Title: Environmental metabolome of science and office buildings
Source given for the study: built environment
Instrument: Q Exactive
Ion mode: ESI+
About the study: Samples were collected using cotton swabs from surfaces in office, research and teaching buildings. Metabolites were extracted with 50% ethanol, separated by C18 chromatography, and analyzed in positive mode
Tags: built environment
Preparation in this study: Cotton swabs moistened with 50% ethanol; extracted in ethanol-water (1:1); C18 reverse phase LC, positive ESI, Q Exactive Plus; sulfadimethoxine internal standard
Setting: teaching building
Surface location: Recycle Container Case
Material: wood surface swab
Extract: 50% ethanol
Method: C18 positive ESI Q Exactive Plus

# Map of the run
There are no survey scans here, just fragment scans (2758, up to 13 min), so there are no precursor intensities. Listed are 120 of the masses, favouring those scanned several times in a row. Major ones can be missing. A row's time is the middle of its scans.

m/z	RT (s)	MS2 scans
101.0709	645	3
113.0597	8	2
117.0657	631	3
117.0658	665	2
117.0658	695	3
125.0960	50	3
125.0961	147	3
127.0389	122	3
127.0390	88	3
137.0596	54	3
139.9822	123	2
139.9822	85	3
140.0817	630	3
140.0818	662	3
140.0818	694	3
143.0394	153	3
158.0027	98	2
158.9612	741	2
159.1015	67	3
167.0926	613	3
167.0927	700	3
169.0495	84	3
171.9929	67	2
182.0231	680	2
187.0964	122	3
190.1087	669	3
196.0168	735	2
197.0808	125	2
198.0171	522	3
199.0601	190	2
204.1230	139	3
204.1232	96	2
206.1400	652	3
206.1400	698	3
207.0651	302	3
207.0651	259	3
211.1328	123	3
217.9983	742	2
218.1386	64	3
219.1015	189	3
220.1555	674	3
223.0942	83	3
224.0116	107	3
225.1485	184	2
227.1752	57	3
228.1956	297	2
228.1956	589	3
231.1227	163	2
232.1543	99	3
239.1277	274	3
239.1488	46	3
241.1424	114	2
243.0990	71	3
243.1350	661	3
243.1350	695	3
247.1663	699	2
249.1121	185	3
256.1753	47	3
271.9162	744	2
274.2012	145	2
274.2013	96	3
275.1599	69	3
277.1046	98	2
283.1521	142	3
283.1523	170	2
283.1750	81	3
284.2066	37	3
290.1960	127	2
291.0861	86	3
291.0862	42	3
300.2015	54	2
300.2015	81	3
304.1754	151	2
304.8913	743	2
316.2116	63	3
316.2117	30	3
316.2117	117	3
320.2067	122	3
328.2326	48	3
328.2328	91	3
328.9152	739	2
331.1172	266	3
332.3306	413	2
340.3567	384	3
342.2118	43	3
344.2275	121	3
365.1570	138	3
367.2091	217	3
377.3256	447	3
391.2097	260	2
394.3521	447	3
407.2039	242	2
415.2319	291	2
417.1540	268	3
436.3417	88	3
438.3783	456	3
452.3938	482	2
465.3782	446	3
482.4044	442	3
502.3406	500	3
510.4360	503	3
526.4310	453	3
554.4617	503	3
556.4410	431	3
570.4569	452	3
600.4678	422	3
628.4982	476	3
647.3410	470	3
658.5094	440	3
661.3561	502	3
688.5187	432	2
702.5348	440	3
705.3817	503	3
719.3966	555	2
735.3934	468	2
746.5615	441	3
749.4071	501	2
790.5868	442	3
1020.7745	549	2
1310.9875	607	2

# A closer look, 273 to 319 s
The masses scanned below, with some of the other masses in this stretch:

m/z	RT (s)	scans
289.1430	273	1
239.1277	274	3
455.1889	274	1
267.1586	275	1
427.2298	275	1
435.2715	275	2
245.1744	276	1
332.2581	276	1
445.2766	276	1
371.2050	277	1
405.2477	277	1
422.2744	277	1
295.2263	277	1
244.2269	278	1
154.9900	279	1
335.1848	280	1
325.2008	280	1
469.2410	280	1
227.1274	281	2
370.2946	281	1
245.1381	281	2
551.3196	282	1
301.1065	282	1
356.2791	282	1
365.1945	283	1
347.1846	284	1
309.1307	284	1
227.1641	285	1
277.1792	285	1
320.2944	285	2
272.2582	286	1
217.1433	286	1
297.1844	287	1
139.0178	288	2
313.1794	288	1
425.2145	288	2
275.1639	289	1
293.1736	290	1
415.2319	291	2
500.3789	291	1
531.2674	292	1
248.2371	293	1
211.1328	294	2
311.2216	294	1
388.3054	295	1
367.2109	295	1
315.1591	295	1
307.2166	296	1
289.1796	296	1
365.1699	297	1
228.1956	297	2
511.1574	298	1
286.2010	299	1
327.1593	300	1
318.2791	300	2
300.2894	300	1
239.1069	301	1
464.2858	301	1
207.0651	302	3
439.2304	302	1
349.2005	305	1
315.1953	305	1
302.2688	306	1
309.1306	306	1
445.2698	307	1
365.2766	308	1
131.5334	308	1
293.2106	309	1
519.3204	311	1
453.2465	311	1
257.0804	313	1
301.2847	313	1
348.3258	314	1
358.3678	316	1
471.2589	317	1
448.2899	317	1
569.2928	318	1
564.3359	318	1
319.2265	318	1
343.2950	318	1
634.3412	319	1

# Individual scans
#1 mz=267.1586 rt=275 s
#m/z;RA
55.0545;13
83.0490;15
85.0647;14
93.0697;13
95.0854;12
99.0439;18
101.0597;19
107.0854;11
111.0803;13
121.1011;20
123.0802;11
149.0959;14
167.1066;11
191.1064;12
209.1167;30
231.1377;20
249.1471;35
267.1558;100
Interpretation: Neutral losses: H2O to 249.1471, 2 H2O to 231.1377, C6H10O4 to 121.1011. Low-mass fragments fit 149.0959 C10H13O+, 123.0802 C8H11O+, 121.1011 C9H13+, 111.0803 C7H11O+, 107.0854 C8H11+, 101.0597 C5H9O2+, 99.0439 C5H7O2+, 95.0854 C7H11+, 93.0697 C7H9+, 85.0647 C5H9O+, 83.0490 C5H7O+, 55.0545 C4H7+.

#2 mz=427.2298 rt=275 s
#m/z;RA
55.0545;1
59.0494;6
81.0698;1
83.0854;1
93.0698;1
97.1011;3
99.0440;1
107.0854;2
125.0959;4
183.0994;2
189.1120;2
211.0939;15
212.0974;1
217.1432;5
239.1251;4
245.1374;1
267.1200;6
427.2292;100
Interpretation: Ion formula probably C20H36NaO8+.
Peak assignments: 55.0545 C4H7+ | 59.0494 C3H7O+ | 81.0698 C6H9+ | 83.0854 C6H11+ | 93.0698 C7H9+ | 97.1011 C7H13+ | 99.0440 C5H7O2+ | 107.0854 C8H11+ | 125.0959 C8H13O+ | 183.0994 C8H16NaO3+ | 189.1120 C9H17O4+ | 211.0939 C9H16NaO4+ | 217.1432 C11H21O4+ | 239.1251 C11H20NaO4+ | 245.1374 C12H21O5+ | 267.1200 C12H20NaO5+ | 427.2292 C20H36NaO8+ (precursor)

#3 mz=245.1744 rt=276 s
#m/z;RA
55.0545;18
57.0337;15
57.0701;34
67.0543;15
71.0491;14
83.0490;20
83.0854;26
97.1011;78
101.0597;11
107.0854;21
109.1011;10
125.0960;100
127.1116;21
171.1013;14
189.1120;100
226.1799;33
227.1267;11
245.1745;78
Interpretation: Likely formula C13H24O4 ([M+H]+, ion C13H25O4+). Class: Fatty Acyls.
Peak assignments: 55.0545 C4H7+ | 57.0337 C3H5O+ | 57.0701 C4H9+ | 67.0543 C5H7+ | 71.0491 C4H7O+ | 83.0490 C5H7O+ | 83.0854 C6H11+ | 97.1011 C7H13+ | 101.0597 C5H9O2+ | 107.0854 C8H11+ | 109.1011 C8H13+ | 125.0960 C8H13O+ | 127.1116 C8H15O+ | 171.1013 C9H15O3+ | 189.1120 C9H17O4+ | 245.1745 C13H25O4+ (precursor)
Structure candidates for C13H24O4 [M+H]+, most likely first: 9-butoxy-9-oxononanoic acid, CCCCOC(=O)CCCCCCCC(=O)O (in silico) 0.16 | something else 0.84

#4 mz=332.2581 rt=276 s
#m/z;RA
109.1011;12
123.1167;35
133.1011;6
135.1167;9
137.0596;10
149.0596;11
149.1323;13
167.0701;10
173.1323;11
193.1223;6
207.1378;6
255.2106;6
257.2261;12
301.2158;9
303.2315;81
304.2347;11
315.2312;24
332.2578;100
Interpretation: Composition C21H34NO2+; not identified further.
Peak assignments: 109.1011 C8H13+ | 123.1167 C9H15+ | 133.1011 C10H13+ | 135.1167 C10H15+ | 137.0596 C8H9O2+ | 149.0596 C9H9O2+ | 149.1323 C11H17+ | 173.1323 C13H17+ | 193.1223 C12H17O2+ | 207.1378 C13H19O2+ | 255.2106 C19H27+ | 257.2261 C19H29+ | 301.2158 C20H29O2+ | 303.2315 C20H31O2+ | 315.2312 C21H31O2+ | 332.2578 C21H34NO2+ (precursor)

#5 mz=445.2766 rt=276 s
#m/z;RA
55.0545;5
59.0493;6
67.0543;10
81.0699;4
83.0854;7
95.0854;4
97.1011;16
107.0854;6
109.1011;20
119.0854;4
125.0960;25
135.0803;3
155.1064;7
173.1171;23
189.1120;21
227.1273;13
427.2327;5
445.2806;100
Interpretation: Low-mass fragments fit 173.1171 C9H17O3+, 155.1064 C9H15O2+, 135.0803 C9H11O+, 125.0960 C8H13O+, 119.0854 C9H11+, 109.1011 C8H13+, 107.0854 C8H11+, 97.1011 C7H13+, 95.0854 C7H11+, 83.0854 C6H11+, 81.0699 C6H9+, 67.0543 C5H7+, 59.0493 C3H7O+, 55.0545 C4H7+.

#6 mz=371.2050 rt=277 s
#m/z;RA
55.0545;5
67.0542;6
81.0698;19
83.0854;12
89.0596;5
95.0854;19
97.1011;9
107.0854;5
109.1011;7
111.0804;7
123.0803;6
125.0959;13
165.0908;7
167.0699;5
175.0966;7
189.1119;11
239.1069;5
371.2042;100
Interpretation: Low-mass fragments fit 125.0959 C8H13O+, 123.0803 C8H11O+, 111.0804 C7H11O+, 109.1011 C8H13+, 107.0854 C8H11+, 97.1011 C7H13+, 95.0854 C7H11+, 89.0596 C4H9O2+, 83.0854 C6H11+, 81.0698 C6H9+, 67.0542 C5H7+, 55.0545 C4H7+. Candidate ion formulas, none certain: C19H31O7+, score 0.45.

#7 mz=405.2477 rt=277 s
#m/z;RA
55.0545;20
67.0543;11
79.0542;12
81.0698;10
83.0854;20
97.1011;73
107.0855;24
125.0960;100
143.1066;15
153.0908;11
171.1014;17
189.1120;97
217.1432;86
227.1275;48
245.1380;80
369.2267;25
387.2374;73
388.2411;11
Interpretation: Ion formula probably C20H37O8+.
Peak assignments: 55.0545 C4H7+ | 67.0543 C5H7+ | 79.0542 C6H7+ | 81.0698 C6H9+ | 83.0854 C6H11+ | 97.1011 C7H13+ | 107.0855 C8H11+ | 125.0960 C8H13O+ | 143.1066 C8H15O2+ | 153.0908 C9H13O2+ | 171.1014 C9H15O3+ | 189.1120 C9H17O4+ | 217.1432 C11H21O4+ | 227.1275 C12H19O4+ | 245.1380 C12H21O5+ | 369.2267 C20H33O6+ | 387.2374 C20H35O7+

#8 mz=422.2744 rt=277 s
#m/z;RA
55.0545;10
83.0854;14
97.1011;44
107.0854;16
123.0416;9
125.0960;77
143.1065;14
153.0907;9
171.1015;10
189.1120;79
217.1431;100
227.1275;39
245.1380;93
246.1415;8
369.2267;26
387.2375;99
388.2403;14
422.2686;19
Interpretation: Ion formula probably C20H40NO8+.
Peak assignments: 55.0545 C4H7+ | 83.0854 C6H11+ | 97.1011 C7H13+ | 107.0854 C8H11+ | 125.0960 C8H13O+ | 143.1065 C8H15O2+ | 153.0907 C9H13O2+ | 171.1015 C9H15O3+ | 189.1120 C9H17O4+ | 217.1431 C11H21O4+ | 227.1275 C12H19O4+ | 245.1380 C12H21O5+ | 369.2267 C20H33O6+ | 387.2375 C20H35O7+

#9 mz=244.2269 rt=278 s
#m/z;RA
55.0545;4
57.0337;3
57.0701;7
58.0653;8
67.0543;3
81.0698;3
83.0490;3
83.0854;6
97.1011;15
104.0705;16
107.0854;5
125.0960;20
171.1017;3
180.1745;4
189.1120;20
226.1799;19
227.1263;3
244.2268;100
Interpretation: Likely formula C14H29NO2 ([M+H]+, ion C14H30NO2+).
Peak assignments: 55.0545 C4H7+ | 57.0337 C3H5O+ | 57.0701 C4H9+ | 58.0653 C3H8N+ | 67.0543 C5H7+ | 81.0698 C6H9+ | 83.0490 C5H7O+ | 83.0854 C6H11+ | 97.1011 C7H13+ | 104.0705 C4H10NO2+ | 107.0854 C8H11+ | 125.0960 C8H13O+ | 180.1745 C12H22N+ | 244.2268 C14H30NO2+ (precursor)

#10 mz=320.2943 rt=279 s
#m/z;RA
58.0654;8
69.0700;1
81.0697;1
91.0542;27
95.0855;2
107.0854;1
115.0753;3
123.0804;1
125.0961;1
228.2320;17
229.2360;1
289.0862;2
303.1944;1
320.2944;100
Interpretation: Likely formula C21H38NO ([M]+, ion C21H38NO+). Class: Benzene and substituted derivatives.
Peak assignments: 58.0654 C3H8N+ | 69.0700 C5H9+ | 81.0697 C6H9+ | 91.0542 C7H7+ | 95.0855 C7H11+ | 107.0854 C8H11+ | 123.0804 C8H11O+ | 125.0961 C8H13O+ | 228.2320 C14H30NO+ | 320.2944 C21H38NO+ (precursor)

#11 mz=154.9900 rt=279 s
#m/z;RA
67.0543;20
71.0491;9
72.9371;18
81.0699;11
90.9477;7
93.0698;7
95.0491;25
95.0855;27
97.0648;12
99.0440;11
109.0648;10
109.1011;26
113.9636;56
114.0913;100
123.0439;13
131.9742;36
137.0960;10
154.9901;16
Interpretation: Likely iron adduct ion: FeC4H7N2O+. This scan alone may not settle the call.

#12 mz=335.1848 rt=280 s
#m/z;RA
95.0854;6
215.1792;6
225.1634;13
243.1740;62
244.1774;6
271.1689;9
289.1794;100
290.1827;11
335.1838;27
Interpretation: Composition C19H27O5+; not identified further.
Peak assignments: 95.0854 C7H11+ | 215.1792 C16H23+ | 225.1634 C17H21+ | 243.1740 C17H23O+ | 271.1689 C18H23O2+ | 289.1794 C18H25O3+ | 335.1838 C19H27O5+ (precursor)

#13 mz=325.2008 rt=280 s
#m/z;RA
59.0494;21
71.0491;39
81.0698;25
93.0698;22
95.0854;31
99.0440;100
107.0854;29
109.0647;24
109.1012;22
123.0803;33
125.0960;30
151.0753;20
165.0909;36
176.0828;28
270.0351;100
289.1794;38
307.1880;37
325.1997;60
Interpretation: Composition C18H29O5+; not identified further.
Peak assignments: 59.0494 C3H7O+ | 71.0491 C4H7O+ | 81.0698 C6H9+ | 93.0698 C7H9+ | 95.0854 C7H11+ | 99.0440 C5H7O2+ | 107.0854 C8H11+ | 109.0647 C7H9O+ | 109.1012 C8H13+ | 123.0803 C8H11O+ | 125.0960 C8H13O+ | 151.0753 C9H11O2+ | 165.0909 C10H13O2+ | 176.0828 C11H12O2+• | 289.1794 C18H25O3+ | 325.1997 C18H29O5+ (precursor)

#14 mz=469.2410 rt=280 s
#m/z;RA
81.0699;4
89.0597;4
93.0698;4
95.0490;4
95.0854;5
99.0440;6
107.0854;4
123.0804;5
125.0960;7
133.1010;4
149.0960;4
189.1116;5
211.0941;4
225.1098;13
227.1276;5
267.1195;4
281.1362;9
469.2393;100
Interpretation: Likely formula C22H38O9 ([M+Na]+, ion C22H38NaO9+).
Peak assignments: 81.0699 C6H9+ | 89.0597 C4H9O2+ | 93.0698 C7H9+ | 95.0490 C6H7O+ | 95.0854 C7H11+ | 99.0440 C5H7O2+ | 107.0854 C8H11+ | 123.0804 C8H11O+ | 125.0960 C8H13O+ | 133.1010 C10H13+ | 149.0960 C10H13O+ | 189.1116 C9H17O4+ | 211.0941 C9H16NaO4+ | 225.1098 C10H18NaO4+ | 227.1276 C12H19O4+ | 267.1195 C12H20NaO5+ | 281.1362 C13H22NaO5+ | 469.2393 C22H38NaO9+ (precursor)

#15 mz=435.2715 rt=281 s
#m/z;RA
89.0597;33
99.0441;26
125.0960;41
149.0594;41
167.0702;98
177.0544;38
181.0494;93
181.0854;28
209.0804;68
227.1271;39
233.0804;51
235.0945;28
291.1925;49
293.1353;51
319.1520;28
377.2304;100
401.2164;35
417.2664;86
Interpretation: Low-mass fragments fit 125.0960 C8H13O+, 99.0441 C5H7O2+, 89.0597 C4H9O2+. Candidate ion formulas, none certain: C23H40NaO6+, score 0.15.

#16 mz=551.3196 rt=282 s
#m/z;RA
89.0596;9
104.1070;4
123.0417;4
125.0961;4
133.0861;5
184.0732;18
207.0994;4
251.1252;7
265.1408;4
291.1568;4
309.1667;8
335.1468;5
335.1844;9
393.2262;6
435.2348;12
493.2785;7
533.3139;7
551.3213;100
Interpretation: Low-mass fragments fit 133.0861 C6H13O3+, 125.0961 C8H13O+, 104.1070 C5H14NO+, 89.0596 C4H9O2+.

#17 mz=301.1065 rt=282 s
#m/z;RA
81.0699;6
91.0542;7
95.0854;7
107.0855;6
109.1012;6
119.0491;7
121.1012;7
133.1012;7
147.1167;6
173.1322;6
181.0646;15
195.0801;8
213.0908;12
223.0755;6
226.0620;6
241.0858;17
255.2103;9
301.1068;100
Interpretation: Ion formula probably C17H17O5+.
Peak assignments: 81.0699 C6H9+ | 91.0542 C7H7+ | 95.0854 C7H11+ | 107.0855 C8H11+ | 119.0491 C8H7O+ | 121.1012 C9H13+ | 133.1012 C10H13+ | 181.0646 C13H9O+ | 195.0801 C14H11O+ | 213.0908 C14H13O2+ | 223.0755 C15H11O2+ | 226.0620 C14H10O3+• | 241.0858 C15H13O3+ | 301.1068 C17H17O5+ (precursor)

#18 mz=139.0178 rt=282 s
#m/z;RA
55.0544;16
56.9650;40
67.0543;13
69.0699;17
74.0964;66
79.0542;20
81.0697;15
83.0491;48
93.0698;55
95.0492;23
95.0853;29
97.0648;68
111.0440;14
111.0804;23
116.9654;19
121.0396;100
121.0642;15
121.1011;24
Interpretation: Low-mass fragments fit 55.0544 C4H7+.

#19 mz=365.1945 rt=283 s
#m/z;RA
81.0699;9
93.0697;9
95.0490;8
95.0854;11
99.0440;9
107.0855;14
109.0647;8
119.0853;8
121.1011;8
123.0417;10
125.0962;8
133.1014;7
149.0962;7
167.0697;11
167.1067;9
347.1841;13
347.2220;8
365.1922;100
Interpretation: Ion formula probably C18H30NaO6+. This scan alone may not settle the call.
Peak assignments: 81.0699 C6H9+ | 93.0697 C7H9+ | 95.0490 C6H7O+ | 95.0854 C7H11+ | 99.0440 C5H7O2+ | 107.0855 C8H11+ | 109.0647 C7H9O+ | 119.0853 C9H11+ | 121.1011 C9H13+ | 123.0417 C5H8NaO2+ | 125.0962 C8H13O+ | 133.1014 C10H13+ | 149.0962 C10H13O+ | 167.0697 C9H11O3+ | 167.1067 C10H15O2+ | 347.1841 C18H28NaO5+ | 365.1922 C18H30NaO6+ (precursor)

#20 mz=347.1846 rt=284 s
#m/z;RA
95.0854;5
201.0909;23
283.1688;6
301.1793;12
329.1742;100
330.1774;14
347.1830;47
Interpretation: Composition C20H27O5+; not identified further. Class: Prenol lipids.
Peak assignments: 95.0854 C7H11+ | 201.0909 C13H13O2+ | 283.1688 C19H23O2+ | 301.1793 C19H25O3+ | 329.1742 C20H25O4+ | 347.1830 C20H27O5+ (precursor)

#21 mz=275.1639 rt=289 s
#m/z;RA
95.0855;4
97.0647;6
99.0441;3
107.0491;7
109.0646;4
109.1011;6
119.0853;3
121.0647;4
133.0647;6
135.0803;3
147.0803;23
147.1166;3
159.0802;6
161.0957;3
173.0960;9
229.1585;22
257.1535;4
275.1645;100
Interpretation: Composition C17H23O3+; not identified further. Possibly formed in the source.
Peak assignments: 95.0855 C7H11+ | 97.0647 C6H9O+ | 99.0441 C5H7O2+ | 107.0491 C7H7O+ | 109.0646 C7H9O+ | 109.1011 C8H13+ | 119.0853 C9H11+ | 121.0647 C8H9O+ | 133.0647 C9H9O+ | 135.0803 C9H11O+ | 147.0803 C10H11O+ | 147.1166 C11H15+ | 159.0802 C11H11O+ | 161.0957 C11H13O+ | 173.0960 C12H13O+ | 229.1585 C16H21O+ | 257.1535 C17H21O2+ | 275.1645 C17H23O3+ (precursor)

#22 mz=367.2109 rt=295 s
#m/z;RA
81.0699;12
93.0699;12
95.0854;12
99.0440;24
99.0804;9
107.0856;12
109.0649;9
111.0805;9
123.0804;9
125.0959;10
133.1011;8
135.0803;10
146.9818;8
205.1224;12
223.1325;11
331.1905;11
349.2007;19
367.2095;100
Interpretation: Composition C20H31O6+; not identified further.
Peak assignments: 81.0699 C6H9+ | 93.0699 C7H9+ | 95.0854 C7H11+ | 99.0440 C5H7O2+ | 99.0804 C6H11O+ | 107.0856 C8H11+ | 109.0649 C7H9O+ | 111.0805 C7H11O+ | 123.0804 C8H11O+ | 125.0959 C8H13O+ | 133.1011 C10H13+ | 135.0803 C9H11O+ | 205.1224 C13H17O2+ | 223.1325 C13H19O3+ | 331.1905 C20H27O4+ | 349.2007 C20H29O5+ | 367.2095 C20H31O6+ (precursor)

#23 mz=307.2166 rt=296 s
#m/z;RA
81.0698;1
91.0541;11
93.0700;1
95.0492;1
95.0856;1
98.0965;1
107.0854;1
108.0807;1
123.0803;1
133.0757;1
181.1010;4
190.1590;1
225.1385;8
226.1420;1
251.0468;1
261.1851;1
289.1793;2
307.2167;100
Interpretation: Likely formula C21H26N2 ([M+H]+, ion C21H27N2+).
Peak assignments: 81.0698 C6H9+ | 91.0541 C7H7+ | 93.0700 C7H9+ | 95.0856 C7H11+ | 98.0965 C6H12N+ | 107.0854 C8H11+ | 108.0807 C7H10N+ | 133.0757 C8H9N2+ | 181.1010 C14H13+ | 190.1590 C13H20N+ | 225.1385 C15H17N2+ | 307.2167 C21H27N2+ (precursor)

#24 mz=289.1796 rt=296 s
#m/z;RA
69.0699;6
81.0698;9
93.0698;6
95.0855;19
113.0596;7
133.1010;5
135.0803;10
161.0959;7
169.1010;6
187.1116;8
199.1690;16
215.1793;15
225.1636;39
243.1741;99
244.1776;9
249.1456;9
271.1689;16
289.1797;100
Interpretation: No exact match. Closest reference: 7-hydroxy-1,4a-dimethyl-9-oxo-7-propan-2-yl-2,3,4,4b,5,6,10,10a-octahydrophenanthrene-1-carboxylic acid, CC(C)C1(O)C=C2C(=O)CC3C(C)(C(=O)O)CCCC3(C)C2CC1 ([M+H-H2O]+ 317.2111), shifted by -28.0313 (-C2H4). That gives C18H25O3+. Treat the relationship as a lead only.
Peak assignments: 81.0698 C6H9+ | 93.0698 C7H9+ | 95.0855 C7H11+ | 133.1010 C10H13+ | 135.0803 C9H11O+ | 161.0959 C11H13O+ | 169.1010 C13H13+ | 187.1116 C13H15O+ | 215.1793 C16H23+ | 225.1636 C17H21+ | 243.1741 C17H23O+ | 271.1689 C18H23O2+ | 289.1797 C18H25O3+ (precursor)

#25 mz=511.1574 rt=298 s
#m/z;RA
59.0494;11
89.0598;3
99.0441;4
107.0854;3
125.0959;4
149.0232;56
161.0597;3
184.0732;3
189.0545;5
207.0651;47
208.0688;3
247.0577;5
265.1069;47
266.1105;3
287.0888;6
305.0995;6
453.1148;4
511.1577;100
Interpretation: Likely formula C25H28O10 ([M+Na]+, ion C25H28NaO10+).
Peak assignments: 59.0494 C3H7O+ | 89.0598 C4H9O2+ | 99.0441 C5H7O2+ | 107.0854 C8H11+ | 125.0959 C8H13O+ | 149.0232 C8H5O3+ | 161.0597 C10H9O2+ | 189.0545 C11H9O3+ | 207.0651 C11H11O4+ | 247.0577 C11H12NaO5+ | 265.1069 C14H17O5+ | 287.0888 C14H16NaO5+ | 305.0995 C14H18NaO6+ | 453.1148 C22H22NaO9+ | 511.1577 C25H28NaO10+ (precursor)
Structure candidates for C25H28O10 [M+Na]+, most likely first: CC(O)COC(=O)c1ccc(C(=O)OCC(C)OC(=O)c2ccc(C(=O)OCC(C)O)cc2)cc1 0.25 | CC(O)COC(=O)c1ccccc1C(=O)OCC(C)OC(=O)c1ccccc1C(=O)OCC(C)O (in silico) 0.06 | something else 0.69

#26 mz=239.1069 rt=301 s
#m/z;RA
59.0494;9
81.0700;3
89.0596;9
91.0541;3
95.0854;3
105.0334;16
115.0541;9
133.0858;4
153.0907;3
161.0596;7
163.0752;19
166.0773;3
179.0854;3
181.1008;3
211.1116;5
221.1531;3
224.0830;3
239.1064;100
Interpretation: Ion formula probably C16H15O2+.
Peak assignments: 59.0494 C3H7O+ | 81.0700 C6H9+ | 91.0541 C7H7+ | 105.0334 C7H5O+ | 115.0541 C9H7+ | 161.0596 C10H9O2+ | 163.0752 C10H11O2+ | 166.0773 C13H10+• | 179.0854 C14H11+ | 181.1008 C14H13+ | 211.1116 C15H15O+ | 224.0830 C15H12O2+• | 239.1064 C16H15O2+ (precursor)

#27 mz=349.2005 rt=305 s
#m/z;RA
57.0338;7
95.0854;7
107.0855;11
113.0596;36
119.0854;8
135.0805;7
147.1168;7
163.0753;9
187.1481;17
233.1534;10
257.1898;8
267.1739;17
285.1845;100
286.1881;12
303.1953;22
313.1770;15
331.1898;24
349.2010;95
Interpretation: Composition C20H29O5+; not identified further.
Peak assignments: 57.0338 C3H5O+ | 95.0854 C7H11+ | 107.0855 C8H11+ | 113.0596 C6H9O2+ | 119.0854 C9H11+ | 135.0805 C9H11O+ | 147.1168 C11H15+ | 163.0753 C10H11O2+ | 187.1481 C14H19+ | 233.1534 C15H21O2+ | 257.1898 C18H25O+ | 267.1739 C19H23O+ | 285.1845 C19H25O2+ | 303.1953 C19H27O3+ | 331.1898 C20H27O4+ | 349.2010 C20H29O5+ (precursor)

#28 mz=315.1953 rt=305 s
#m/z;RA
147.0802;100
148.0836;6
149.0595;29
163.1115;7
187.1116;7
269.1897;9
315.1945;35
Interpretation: Composition C20H27O3+; not identified further.
Peak assignments: 147.0802 C10H11O+ | 149.0595 C9H9O2+ | 163.1115 C11H15O+ | 187.1116 C13H15O+ | 269.1897 C19H25O+ | 315.1945 C20H27O3+ (precursor)

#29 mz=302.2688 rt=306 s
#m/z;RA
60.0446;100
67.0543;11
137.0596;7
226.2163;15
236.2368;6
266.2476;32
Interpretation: Composition C17H36NO3+; not identified further.
Peak assignments: 60.0446 C2H6NO+ | 67.0543 C5H7+ | 226.2163 C14H28NO+ | 236.2368 C16H30N+ | 266.2476 C17H32NO+

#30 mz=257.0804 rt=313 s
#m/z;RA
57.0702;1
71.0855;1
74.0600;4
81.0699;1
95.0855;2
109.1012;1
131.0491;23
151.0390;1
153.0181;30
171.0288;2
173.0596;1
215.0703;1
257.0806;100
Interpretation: Level 2: Pinocembrin | C15H12O4 | [M+H]+ | O=C1CC(c2ccccc2)Oc2cc(O)cc(O)c21.
Peak assignments: 131.0491 C9H7O+ | 151.0390 C8H7O3+ | 153.0181 C7H5O4+ | 173.0596 C11H9O2+ | 215.0703 C13H11O3+ | 257.0806 C15H13O4+ (precursor)

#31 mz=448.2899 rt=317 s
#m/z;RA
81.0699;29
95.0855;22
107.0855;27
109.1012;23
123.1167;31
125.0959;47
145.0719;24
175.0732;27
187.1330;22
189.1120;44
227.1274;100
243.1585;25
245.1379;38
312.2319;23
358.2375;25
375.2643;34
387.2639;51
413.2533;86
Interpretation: Composition C22H42NO8+; not identified further.
Peak assignments: 81.0699 C6H9+ | 95.0855 C7H11+ | 107.0855 C8H11+ | 109.1012 C8H13+ | 123.1167 C9H15+ | 125.0959 C8H13O+ | 187.1330 C10H19O3+ | 189.1120 C9H17O4+ | 227.1274 C12H19O4+ | 243.1585 C13H23O4+ | 245.1379 C12H21O5+ | 312.2319 C21H30NO+ | 358.2375 C22H32NO3+ | 413.2533 C22H37O7+

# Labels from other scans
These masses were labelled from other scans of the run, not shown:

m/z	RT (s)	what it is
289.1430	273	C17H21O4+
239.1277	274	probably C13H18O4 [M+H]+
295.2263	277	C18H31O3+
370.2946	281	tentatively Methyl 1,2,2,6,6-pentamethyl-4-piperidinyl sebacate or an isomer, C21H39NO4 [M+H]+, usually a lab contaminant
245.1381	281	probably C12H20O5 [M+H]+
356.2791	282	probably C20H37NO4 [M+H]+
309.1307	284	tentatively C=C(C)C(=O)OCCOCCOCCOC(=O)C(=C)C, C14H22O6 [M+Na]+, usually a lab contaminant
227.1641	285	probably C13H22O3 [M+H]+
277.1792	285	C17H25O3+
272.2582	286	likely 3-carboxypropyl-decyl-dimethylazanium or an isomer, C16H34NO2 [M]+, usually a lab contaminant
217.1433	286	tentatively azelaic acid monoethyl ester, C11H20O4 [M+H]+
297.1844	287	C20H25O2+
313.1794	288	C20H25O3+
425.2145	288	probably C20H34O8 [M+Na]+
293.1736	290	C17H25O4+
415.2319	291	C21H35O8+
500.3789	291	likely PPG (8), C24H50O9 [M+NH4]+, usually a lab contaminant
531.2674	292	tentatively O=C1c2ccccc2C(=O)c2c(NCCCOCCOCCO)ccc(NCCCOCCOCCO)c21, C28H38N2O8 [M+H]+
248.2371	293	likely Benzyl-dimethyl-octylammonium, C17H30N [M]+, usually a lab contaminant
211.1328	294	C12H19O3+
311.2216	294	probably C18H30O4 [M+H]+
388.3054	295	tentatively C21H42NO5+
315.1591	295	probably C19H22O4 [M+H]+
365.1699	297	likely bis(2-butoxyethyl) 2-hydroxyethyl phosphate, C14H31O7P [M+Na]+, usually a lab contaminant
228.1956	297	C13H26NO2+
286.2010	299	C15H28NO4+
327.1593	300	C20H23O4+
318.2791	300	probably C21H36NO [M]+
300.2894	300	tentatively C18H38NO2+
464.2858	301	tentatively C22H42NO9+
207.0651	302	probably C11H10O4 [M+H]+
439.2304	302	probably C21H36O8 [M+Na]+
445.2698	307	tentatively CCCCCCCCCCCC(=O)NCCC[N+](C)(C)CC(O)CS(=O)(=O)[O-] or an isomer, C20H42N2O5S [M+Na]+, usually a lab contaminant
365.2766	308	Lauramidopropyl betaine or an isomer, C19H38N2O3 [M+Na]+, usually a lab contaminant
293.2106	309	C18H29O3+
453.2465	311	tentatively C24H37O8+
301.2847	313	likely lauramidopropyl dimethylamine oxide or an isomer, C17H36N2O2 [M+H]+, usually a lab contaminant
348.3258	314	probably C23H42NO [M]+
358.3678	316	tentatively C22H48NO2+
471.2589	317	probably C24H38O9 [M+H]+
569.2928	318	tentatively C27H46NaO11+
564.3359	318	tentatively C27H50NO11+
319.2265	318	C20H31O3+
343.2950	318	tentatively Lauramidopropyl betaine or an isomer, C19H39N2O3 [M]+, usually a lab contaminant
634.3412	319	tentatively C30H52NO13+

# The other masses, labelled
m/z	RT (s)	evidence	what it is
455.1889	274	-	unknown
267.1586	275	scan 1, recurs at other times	unknown (perhaps background, or a peak's tail)
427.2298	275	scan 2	tentatively C20H36NaO8+
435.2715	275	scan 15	unknown
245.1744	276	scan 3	probably C13H24O4 [M+H]+
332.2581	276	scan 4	C21H34NO2+
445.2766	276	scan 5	unknown
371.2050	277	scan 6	unknown
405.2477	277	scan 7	tentatively C20H37O8+
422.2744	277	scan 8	tentatively C20H40NO8+
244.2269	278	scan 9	probably C14H29NO2 [M+H]+
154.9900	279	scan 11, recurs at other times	probably an iron adduct ion (perhaps background, or a peak's tail)
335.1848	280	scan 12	C19H27O5+
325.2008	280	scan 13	C18H29O5+
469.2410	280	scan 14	probably C22H38O9 [M+Na]+
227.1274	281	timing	probably [M+H-H2O]+ of the molecule that gives 245.1381 (C12H20O5)
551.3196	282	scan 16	unknown
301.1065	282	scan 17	tentatively C17H17O5+
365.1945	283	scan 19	tentatively C18H30NaO6+
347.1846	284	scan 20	C20H27O5+
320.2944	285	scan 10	probably C21H38NO [M]+
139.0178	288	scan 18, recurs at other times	unknown (perhaps background, or a peak's tail)
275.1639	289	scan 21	C17H23O3+
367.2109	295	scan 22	C20H31O6+
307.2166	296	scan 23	probably C21H26N2 [M+H]+
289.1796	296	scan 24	C18H25O3+
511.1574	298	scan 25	probably C25H28O10 [M+Na]+
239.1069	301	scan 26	tentatively C16H15O2+
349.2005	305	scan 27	C20H29O5+
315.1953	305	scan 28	C20H27O3+
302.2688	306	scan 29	C17H36NO3+
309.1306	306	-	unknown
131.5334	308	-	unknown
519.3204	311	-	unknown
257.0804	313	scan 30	putatively Pinocembrin, C15H12O4 [M+H]+
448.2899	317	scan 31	C22H42NO8+

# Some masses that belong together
- At 281 s, 2 masses probably come from one molecule, C12H20O5: 245.1381 [M+H]+ and 227.1274 [M+H-H2O]+.